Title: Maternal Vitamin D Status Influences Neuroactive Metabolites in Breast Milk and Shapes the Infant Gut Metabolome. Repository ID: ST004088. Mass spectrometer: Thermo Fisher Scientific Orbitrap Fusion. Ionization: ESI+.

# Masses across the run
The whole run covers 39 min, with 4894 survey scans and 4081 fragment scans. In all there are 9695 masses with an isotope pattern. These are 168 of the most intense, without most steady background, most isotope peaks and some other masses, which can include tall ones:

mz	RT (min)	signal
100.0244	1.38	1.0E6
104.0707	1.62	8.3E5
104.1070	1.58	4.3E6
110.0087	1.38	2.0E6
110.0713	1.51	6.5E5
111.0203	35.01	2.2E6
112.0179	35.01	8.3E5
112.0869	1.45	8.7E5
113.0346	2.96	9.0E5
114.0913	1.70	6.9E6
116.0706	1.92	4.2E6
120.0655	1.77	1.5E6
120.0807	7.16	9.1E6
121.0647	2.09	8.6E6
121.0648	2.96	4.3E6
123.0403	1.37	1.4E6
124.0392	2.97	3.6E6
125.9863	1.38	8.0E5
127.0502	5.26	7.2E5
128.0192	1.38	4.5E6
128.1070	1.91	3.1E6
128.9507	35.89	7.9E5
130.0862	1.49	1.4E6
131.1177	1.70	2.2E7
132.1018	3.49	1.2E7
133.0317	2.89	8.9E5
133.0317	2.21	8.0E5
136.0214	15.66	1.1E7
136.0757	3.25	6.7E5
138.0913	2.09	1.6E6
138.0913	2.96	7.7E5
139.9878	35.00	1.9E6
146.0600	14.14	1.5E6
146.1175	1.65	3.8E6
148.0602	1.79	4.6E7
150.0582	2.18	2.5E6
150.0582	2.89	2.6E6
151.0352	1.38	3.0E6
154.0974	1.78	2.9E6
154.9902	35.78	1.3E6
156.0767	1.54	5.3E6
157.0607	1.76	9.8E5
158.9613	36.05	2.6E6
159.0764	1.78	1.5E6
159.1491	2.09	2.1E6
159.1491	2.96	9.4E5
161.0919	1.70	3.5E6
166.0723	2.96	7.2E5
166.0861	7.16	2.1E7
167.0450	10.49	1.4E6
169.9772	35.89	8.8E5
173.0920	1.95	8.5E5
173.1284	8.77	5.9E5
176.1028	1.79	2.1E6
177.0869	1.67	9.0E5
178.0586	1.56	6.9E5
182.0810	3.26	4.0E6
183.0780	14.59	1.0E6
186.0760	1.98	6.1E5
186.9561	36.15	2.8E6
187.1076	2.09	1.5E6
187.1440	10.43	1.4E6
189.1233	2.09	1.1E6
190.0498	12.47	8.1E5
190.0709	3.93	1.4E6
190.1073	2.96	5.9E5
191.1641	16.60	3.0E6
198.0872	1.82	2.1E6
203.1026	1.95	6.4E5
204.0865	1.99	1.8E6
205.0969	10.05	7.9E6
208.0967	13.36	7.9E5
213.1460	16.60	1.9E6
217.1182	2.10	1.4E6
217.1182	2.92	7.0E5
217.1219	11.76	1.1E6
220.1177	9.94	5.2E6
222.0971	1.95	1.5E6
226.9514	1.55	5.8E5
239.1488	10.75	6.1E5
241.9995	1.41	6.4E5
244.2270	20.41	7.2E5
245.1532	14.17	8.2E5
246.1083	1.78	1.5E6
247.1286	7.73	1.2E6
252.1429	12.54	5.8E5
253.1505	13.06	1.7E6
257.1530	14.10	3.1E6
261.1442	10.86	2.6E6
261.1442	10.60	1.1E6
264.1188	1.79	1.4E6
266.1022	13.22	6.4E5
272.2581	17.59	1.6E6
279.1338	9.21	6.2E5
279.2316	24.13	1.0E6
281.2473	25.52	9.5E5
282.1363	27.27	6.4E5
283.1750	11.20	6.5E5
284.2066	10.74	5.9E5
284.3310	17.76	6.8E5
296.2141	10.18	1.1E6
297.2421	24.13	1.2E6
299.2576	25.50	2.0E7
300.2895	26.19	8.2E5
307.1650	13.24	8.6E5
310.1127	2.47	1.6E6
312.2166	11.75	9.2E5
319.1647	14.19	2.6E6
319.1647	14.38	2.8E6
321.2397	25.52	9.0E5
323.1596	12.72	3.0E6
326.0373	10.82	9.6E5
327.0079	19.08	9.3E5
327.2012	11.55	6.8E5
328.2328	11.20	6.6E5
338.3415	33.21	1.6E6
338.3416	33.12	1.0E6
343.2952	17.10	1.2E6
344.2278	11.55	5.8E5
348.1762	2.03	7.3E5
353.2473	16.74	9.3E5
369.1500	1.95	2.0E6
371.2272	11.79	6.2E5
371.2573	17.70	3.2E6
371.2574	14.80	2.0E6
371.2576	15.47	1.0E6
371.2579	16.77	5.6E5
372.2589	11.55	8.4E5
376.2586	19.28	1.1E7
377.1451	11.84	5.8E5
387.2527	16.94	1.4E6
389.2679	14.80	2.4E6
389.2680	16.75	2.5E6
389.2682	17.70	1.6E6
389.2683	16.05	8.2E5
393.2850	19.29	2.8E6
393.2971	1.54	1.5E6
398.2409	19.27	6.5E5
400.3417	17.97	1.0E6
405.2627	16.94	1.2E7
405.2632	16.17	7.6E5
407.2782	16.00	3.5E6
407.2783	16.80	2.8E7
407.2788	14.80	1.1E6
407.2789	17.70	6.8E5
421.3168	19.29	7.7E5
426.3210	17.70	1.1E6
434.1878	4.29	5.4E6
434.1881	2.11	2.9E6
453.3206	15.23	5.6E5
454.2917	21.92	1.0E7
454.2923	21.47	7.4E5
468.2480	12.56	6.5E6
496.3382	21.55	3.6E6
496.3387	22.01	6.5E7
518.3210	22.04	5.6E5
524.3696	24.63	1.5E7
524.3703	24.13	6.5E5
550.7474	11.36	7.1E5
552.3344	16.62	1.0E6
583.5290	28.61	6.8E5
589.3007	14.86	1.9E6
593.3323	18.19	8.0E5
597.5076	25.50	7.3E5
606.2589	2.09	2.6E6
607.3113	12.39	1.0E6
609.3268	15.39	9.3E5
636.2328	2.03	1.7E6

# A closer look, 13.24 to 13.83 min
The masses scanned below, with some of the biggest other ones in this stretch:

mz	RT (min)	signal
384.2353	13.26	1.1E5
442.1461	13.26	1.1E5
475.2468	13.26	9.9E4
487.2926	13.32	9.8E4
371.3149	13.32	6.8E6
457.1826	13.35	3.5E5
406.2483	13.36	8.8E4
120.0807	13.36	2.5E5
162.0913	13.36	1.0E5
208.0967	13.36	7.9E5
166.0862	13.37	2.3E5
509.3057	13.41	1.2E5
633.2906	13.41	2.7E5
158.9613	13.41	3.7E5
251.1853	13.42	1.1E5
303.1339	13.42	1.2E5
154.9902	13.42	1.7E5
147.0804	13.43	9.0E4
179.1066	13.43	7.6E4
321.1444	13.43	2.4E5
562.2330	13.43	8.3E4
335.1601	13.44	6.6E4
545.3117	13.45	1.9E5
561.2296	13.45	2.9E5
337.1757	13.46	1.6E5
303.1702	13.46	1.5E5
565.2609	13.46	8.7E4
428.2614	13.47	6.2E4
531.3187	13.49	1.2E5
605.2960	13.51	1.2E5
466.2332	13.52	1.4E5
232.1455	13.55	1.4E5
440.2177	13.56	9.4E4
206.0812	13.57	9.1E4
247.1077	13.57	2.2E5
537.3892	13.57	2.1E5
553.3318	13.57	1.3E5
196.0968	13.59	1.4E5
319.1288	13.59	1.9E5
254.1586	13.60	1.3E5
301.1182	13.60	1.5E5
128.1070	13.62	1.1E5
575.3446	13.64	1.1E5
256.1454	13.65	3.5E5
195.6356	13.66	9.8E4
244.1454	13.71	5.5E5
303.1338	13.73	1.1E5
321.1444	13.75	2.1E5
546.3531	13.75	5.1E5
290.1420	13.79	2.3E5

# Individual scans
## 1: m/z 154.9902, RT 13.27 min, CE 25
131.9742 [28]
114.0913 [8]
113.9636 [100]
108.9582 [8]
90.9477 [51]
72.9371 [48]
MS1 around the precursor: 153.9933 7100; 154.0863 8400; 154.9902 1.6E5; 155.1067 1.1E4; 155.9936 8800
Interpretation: Reads as inorganic or metal-containing ion.

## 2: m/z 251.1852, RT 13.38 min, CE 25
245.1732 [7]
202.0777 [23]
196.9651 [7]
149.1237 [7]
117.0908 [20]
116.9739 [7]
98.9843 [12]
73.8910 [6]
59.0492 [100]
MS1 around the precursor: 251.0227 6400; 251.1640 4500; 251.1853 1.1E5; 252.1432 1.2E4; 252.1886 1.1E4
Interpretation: Tentatively Tetrapropylene glycol, CC(O)COC(C)COC(C)COC(C)CO (C12H26O5, [M+H]+). A better scan would help confirm this.
Possible structures for C12H26O5 [M+H]+ (probability): Tetrapropylene glycol, CC(O)COC(C)COC(C)COC(C)CO (0.53) | CC(O)COC(C)COCC(C)OCC(C)O (0.03) | other (0.44)

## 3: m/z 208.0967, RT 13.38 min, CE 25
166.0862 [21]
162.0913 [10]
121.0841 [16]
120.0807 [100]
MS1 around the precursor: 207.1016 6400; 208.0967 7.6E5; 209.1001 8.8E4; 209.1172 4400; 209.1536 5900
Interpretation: Neutral losses: C2H2O (ketene) to 166.0862, CH2O2 (formic acid (or H2O + CO)) to 162.0913. Diagnostic: 120.0807 phenylalanine immonium. Neutral formula C11H13NO3 ([M+H]+); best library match N-acetylphenylalanine, SMILES CC(=O)NC(Cc1ccccc1)C(=O)O.

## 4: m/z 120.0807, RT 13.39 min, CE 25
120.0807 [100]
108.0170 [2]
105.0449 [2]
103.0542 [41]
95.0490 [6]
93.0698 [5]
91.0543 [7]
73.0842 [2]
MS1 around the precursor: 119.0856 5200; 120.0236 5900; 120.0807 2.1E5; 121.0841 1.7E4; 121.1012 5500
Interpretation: Comes out with scan 3, which has this ion among its fragments, so it may be a piece formed before the scan. Without that clue: Assigned product ions: 103.0542 C8H7+, 93.0698 C7H9+, 91.0543 C7H7+. Composition C8H10N+; not identified further.

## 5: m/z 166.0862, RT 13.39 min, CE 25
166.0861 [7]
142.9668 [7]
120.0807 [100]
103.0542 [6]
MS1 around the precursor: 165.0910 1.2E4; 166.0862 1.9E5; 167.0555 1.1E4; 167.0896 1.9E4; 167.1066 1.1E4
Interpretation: Comes out with scan 3, which has this ion among its fragments, so it may be a piece broken off in the ion source. From this scan alone: Composition C9H12NO2+; not identified further. Possibly formed in the source.

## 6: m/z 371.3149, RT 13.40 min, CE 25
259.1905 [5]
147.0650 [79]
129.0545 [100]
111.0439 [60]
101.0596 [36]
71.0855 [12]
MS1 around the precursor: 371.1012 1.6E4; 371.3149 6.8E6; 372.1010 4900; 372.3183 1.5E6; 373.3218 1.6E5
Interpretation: Assigned ions: 147.0650 C6H11O4+, 129.0545 C6H9O3+. Neutral formula C22H42O4 ([M+H]+); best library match Di(2-ethylhexyl) adipate, SMILES CCCCC(CC)COC(=O)CCCCC(=O)OCC(CC)CCCC.

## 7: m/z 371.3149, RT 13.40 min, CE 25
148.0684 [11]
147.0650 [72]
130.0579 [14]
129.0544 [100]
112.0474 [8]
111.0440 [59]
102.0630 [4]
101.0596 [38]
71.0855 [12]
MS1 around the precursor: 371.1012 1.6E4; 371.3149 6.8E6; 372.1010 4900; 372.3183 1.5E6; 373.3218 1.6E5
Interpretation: Neutral formula C22H42O4 ([M+H]+); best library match Di(2-ethylhexyl) adipate, SMILES CCCCC(CC)COC(=O)CCCCC(=O)OCC(CC)CCCC.

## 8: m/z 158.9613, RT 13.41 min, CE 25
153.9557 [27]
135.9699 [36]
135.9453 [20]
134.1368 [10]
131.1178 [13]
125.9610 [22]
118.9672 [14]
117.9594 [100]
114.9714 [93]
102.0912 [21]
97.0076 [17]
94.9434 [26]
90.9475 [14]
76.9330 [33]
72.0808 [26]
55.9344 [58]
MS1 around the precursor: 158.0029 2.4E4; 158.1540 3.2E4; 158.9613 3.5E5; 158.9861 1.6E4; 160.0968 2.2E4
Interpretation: Reads as salt cluster ion.

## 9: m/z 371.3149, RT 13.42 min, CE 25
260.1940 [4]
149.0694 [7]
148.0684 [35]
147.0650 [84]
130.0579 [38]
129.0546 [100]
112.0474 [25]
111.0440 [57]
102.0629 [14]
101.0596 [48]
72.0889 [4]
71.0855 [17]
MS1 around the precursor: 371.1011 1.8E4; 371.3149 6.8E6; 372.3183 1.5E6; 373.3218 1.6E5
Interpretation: Fragment formulas: 147.0650 C6H11O4+, 129.0546 C6H9O3+, 111.0440 C6H7O2+, 101.0596 C5H9O2+. Level 3: C22H42O4 | [M+H]+ | Di(2-ethylhexyl) adipate or isomer | CCCCC(CC)COC(=O)CCCCC(=O)OCC(CC)CCCC

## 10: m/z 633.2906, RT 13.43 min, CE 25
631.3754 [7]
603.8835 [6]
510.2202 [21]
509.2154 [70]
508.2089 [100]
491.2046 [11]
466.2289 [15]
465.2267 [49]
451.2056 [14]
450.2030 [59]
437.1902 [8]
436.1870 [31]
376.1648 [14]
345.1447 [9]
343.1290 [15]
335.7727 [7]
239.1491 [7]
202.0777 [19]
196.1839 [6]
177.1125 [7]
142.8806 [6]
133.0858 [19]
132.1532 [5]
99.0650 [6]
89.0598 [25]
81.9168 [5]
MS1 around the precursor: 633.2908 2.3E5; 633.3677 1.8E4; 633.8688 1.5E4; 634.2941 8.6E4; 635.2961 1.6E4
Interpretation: Best ion formula, uncertain: C34H41N4O8+.

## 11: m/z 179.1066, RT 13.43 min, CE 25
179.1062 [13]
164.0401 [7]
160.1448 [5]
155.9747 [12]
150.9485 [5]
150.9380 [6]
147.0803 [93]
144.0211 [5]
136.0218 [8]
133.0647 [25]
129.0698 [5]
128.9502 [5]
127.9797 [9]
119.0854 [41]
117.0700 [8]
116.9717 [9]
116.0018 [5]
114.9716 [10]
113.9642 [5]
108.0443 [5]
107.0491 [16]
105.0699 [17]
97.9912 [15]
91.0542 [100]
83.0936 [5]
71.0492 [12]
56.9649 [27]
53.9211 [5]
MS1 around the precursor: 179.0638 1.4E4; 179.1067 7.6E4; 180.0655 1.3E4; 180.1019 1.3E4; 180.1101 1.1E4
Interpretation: Composition C11H15O2+; not identified further.

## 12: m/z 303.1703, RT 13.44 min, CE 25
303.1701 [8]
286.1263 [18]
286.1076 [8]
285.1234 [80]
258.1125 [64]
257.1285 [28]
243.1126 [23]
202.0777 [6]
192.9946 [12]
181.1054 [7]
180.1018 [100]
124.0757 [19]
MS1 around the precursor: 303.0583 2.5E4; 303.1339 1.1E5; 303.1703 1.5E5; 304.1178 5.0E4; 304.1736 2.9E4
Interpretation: Losses from the precursor: C2H7N to 258.1125, C2H6O to 257.1285. Best ion formula, uncertain: C17H23N2O3+. A better scan would help confirm this.

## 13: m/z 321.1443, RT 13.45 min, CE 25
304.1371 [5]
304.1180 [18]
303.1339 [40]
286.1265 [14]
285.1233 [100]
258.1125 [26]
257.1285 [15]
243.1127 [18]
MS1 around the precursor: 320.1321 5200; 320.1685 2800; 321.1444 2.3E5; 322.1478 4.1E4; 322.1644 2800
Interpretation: Fragment formulas: 303.1339 C16H19N2O4+, 285.1233 C16H17N2O3+, 258.1125 C15H16NO3+, 243.1127 C14H15N2O2+. Likely formula C16H20N2O5 ([M+H]+, ion C16H21N2O5+).

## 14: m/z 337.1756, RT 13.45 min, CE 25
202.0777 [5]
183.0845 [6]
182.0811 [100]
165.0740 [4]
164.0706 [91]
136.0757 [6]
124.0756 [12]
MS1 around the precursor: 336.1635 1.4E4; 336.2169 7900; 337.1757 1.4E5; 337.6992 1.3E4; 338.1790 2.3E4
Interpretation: Small ions: 136.0757 C8H10NO+, 124.0756 C7H10NO+. Candidate ion formulas, none certain: C17H25N2O5+, score 0.84. The first would be C17H24N2O5 as [M+H]+.

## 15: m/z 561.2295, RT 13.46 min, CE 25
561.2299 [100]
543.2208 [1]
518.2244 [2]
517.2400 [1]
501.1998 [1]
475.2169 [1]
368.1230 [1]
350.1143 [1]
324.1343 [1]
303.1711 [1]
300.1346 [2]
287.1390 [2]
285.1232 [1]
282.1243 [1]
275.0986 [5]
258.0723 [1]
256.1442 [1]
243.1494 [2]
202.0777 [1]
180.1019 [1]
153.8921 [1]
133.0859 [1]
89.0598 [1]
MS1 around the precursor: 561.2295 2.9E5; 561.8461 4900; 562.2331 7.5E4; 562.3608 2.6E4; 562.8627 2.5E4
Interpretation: Losses from the precursor: HNCO to 518.2244, CO2 to 517.2400. Small ions: 133.0859 C6H13O3+, 89.0598 C4H9O2+. Often a marker: 133.0859 (polyethylene glycol unit), 89.0598 (polyethylene glycol unit); isomers are possible.

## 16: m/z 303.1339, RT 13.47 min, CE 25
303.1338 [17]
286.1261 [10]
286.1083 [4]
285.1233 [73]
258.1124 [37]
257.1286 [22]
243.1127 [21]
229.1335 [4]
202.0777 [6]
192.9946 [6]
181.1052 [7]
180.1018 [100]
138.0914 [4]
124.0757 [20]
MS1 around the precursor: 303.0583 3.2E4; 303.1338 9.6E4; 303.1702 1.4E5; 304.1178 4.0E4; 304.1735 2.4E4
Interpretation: Elutes with scan 13, and together they fit one molecule, C16H20N2O5, as [M+H]+ there and [M+H-H2O]+ here. That would make the ion C16H19N2O4+.

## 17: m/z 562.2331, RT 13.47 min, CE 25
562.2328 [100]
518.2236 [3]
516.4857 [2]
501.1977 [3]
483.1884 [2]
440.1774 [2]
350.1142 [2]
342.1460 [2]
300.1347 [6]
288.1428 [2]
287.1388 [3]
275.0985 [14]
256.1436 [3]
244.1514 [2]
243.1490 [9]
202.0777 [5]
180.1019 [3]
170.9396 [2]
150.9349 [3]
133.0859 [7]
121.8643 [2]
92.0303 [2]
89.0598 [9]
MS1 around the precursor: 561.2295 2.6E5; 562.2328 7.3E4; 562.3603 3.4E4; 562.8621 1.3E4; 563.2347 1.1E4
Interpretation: Small ions: 133.0859 C6H13O3+, 89.0598 C4H9O2+. Often a marker: 133.0859 (polyethylene glycol unit), 89.0598 (polyethylene glycol unit); isomers are possible.

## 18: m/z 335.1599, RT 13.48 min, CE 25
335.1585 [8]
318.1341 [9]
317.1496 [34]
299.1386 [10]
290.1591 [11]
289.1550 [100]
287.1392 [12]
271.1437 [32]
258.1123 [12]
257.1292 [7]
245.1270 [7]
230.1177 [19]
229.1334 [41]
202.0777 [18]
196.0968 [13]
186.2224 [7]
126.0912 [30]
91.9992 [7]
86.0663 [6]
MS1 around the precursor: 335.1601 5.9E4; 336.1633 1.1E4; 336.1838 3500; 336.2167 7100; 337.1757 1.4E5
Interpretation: Likely formula C17H22N2O5 ([M+H]+, ion C17H23N2O5+).

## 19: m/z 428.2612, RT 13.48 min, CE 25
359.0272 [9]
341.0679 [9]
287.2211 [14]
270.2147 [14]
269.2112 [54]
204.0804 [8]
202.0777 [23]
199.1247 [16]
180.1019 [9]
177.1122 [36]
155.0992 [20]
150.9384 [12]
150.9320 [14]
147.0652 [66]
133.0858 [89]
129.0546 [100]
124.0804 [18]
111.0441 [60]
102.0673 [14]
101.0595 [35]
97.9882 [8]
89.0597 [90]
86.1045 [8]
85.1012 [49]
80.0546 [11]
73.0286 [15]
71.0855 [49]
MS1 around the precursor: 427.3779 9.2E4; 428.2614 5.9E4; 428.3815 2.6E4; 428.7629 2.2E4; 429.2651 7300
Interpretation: Small ions: 147.0652 C6H11O4+, 133.0858 C6H13O3+, 129.0546 C6H9O3+, 111.0441 C6H7O2+, 89.0597 C4H9O2+. Often a marker: 133.0858 (polyethylene glycol unit), 89.0597 (polyethylene glycol unit); isomers are possible. Candidate ion formulas, none certain: C20H39NNaO7+, score 0.15. The spectrum may be mixed.

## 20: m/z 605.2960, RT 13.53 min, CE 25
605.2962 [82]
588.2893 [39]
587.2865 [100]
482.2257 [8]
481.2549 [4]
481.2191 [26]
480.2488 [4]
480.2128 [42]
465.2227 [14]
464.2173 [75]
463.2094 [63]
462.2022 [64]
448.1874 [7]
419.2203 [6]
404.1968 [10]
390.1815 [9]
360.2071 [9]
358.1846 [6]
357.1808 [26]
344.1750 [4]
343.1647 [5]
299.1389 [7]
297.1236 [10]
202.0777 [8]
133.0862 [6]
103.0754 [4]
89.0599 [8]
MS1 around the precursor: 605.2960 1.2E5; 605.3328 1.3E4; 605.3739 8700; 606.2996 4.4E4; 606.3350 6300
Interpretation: Losses from the precursor: H2O to 587.2865. Likely formula C33H40N4O7 ([M+H]+, ion C33H41N4O7+). Likely class: Tetrapyrroles and derivatives.

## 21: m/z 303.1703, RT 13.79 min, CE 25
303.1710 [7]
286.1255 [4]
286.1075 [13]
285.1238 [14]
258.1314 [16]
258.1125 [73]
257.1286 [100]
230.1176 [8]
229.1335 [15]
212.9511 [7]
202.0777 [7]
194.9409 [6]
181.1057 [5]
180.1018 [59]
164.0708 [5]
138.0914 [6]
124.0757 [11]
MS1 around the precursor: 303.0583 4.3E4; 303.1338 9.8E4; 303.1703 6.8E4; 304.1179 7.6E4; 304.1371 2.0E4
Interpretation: Losses from the precursor: C2H7N to 258.1125, C2H6O to 257.1286. Fragment formulas: 258.1125 C15H16NO3+, 257.1286 C15H17N2O2+, 180.1018 C10H14NO2+. Likely formula C17H22N2O3 ([M+H]+, ion C17H23N2O3+). The spectrum may be mixed.

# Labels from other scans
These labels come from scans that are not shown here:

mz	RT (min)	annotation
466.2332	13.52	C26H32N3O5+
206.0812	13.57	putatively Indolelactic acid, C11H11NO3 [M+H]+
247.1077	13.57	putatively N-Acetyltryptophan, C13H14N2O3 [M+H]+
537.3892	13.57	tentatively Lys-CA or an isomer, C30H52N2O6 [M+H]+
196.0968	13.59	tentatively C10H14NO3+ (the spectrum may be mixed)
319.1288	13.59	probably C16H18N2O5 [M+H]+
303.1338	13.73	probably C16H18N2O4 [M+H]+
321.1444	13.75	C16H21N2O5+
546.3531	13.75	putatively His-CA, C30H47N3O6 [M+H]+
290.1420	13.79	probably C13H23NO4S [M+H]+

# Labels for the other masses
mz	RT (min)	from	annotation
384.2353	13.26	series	probably a PEG-type polymer or detergent, one of a series with steps of C2H4O
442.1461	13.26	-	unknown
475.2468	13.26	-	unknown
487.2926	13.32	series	probably a PEG-type polymer or detergent, one of a series with steps of C2H4O
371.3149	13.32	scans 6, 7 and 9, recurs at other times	putatively Di(2-ethylhexyl) adipate, C22H42O4 [M+H]+, usually a lab contaminant (perhaps background, or a peak's tail)
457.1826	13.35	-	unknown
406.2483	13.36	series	probably a PEG-type polymer or detergent, one of a series with steps of C2H4O
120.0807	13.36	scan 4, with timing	C8H10N+, probably an in-source fragment of the molecule that gives 208.0967 (putatively N-acetylphenylalanine)
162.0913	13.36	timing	probably an in-source fragment of the molecule that gives 208.0967 (putatively N-acetylphenylalanine)
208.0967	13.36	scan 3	putatively N-acetylphenylalanine, C11H13NO3 [M+H]+
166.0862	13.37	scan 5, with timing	C9H12NO2+, probably an in-source fragment of the molecule that gives 208.0967 (putatively N-acetylphenylalanine)
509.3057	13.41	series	probably a PEG-type polymer or detergent, one of a series with steps of C2H4O
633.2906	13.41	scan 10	tentatively C34H41N4O8+
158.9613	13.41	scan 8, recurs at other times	probably a salt cluster ion (perhaps background, or a peak's tail)
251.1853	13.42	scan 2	tentatively Tetrapropylene glycol, C12H26O5 [M+H]+, usually a lab contaminant
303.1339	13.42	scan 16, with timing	probably [M+H-H2O]+ of the molecule that gives 321.1444 (C16H20N2O5)
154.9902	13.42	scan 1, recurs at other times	probably an inorganic or metal-containing ion (perhaps background, or a peak's tail)
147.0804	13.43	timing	probably an in-source fragment of the molecule that gives 179.1066 (C11H15O2+)
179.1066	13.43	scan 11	C11H15O2+
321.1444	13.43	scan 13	probably C16H20N2O5 [M+H]+
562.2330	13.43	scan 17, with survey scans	probably an isotope peak of 561.2296
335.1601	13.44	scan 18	probably C17H22N2O5 [M+H]+
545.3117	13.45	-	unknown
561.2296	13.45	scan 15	unknown
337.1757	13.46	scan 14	unknown
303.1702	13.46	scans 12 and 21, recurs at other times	probably C17H22N2O3 [M+H]+ (the spectrum may be mixed) (perhaps background, or a peak's tail)
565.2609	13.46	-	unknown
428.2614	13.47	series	probably a PEG-type polymer or detergent, one of a series with steps of C2H4O
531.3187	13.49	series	probably a PEG-type polymer or detergent, one of a series with steps of C2H4O
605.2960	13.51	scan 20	probably C33H40N4O7 [M+H]+
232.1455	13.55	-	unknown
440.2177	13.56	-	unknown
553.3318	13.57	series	probably a PEG-type polymer or detergent, one of a series with steps of C2H4O
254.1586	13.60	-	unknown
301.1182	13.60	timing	probably [M+H-H2O]+ of the molecule that gives 319.1288 (C16H18N2O5)
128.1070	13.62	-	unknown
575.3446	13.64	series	probably a PEG-type polymer or detergent, one of a series with steps of C2H4O
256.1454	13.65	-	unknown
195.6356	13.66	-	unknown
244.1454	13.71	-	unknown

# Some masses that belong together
- At 13.36 min, 4 masses probably come from one molecule, putatively N-acetylphenylalanine (C11H13NO3): 208.0967 [M+H]+, 120.0807 fragment, 162.0913 fragment and 166.0862 fragment.
- At 13.43 min, 2 masses probably come from one molecule, C16H20N2O5: 321.1444 [M+H]+ and 303.1339 [M+H-H2O]+.
- At 13.59 min, 2 masses probably come from one molecule, C16H18N2O5: 319.1288 [M+H]+ and 301.1182 [M+H-H2O]+.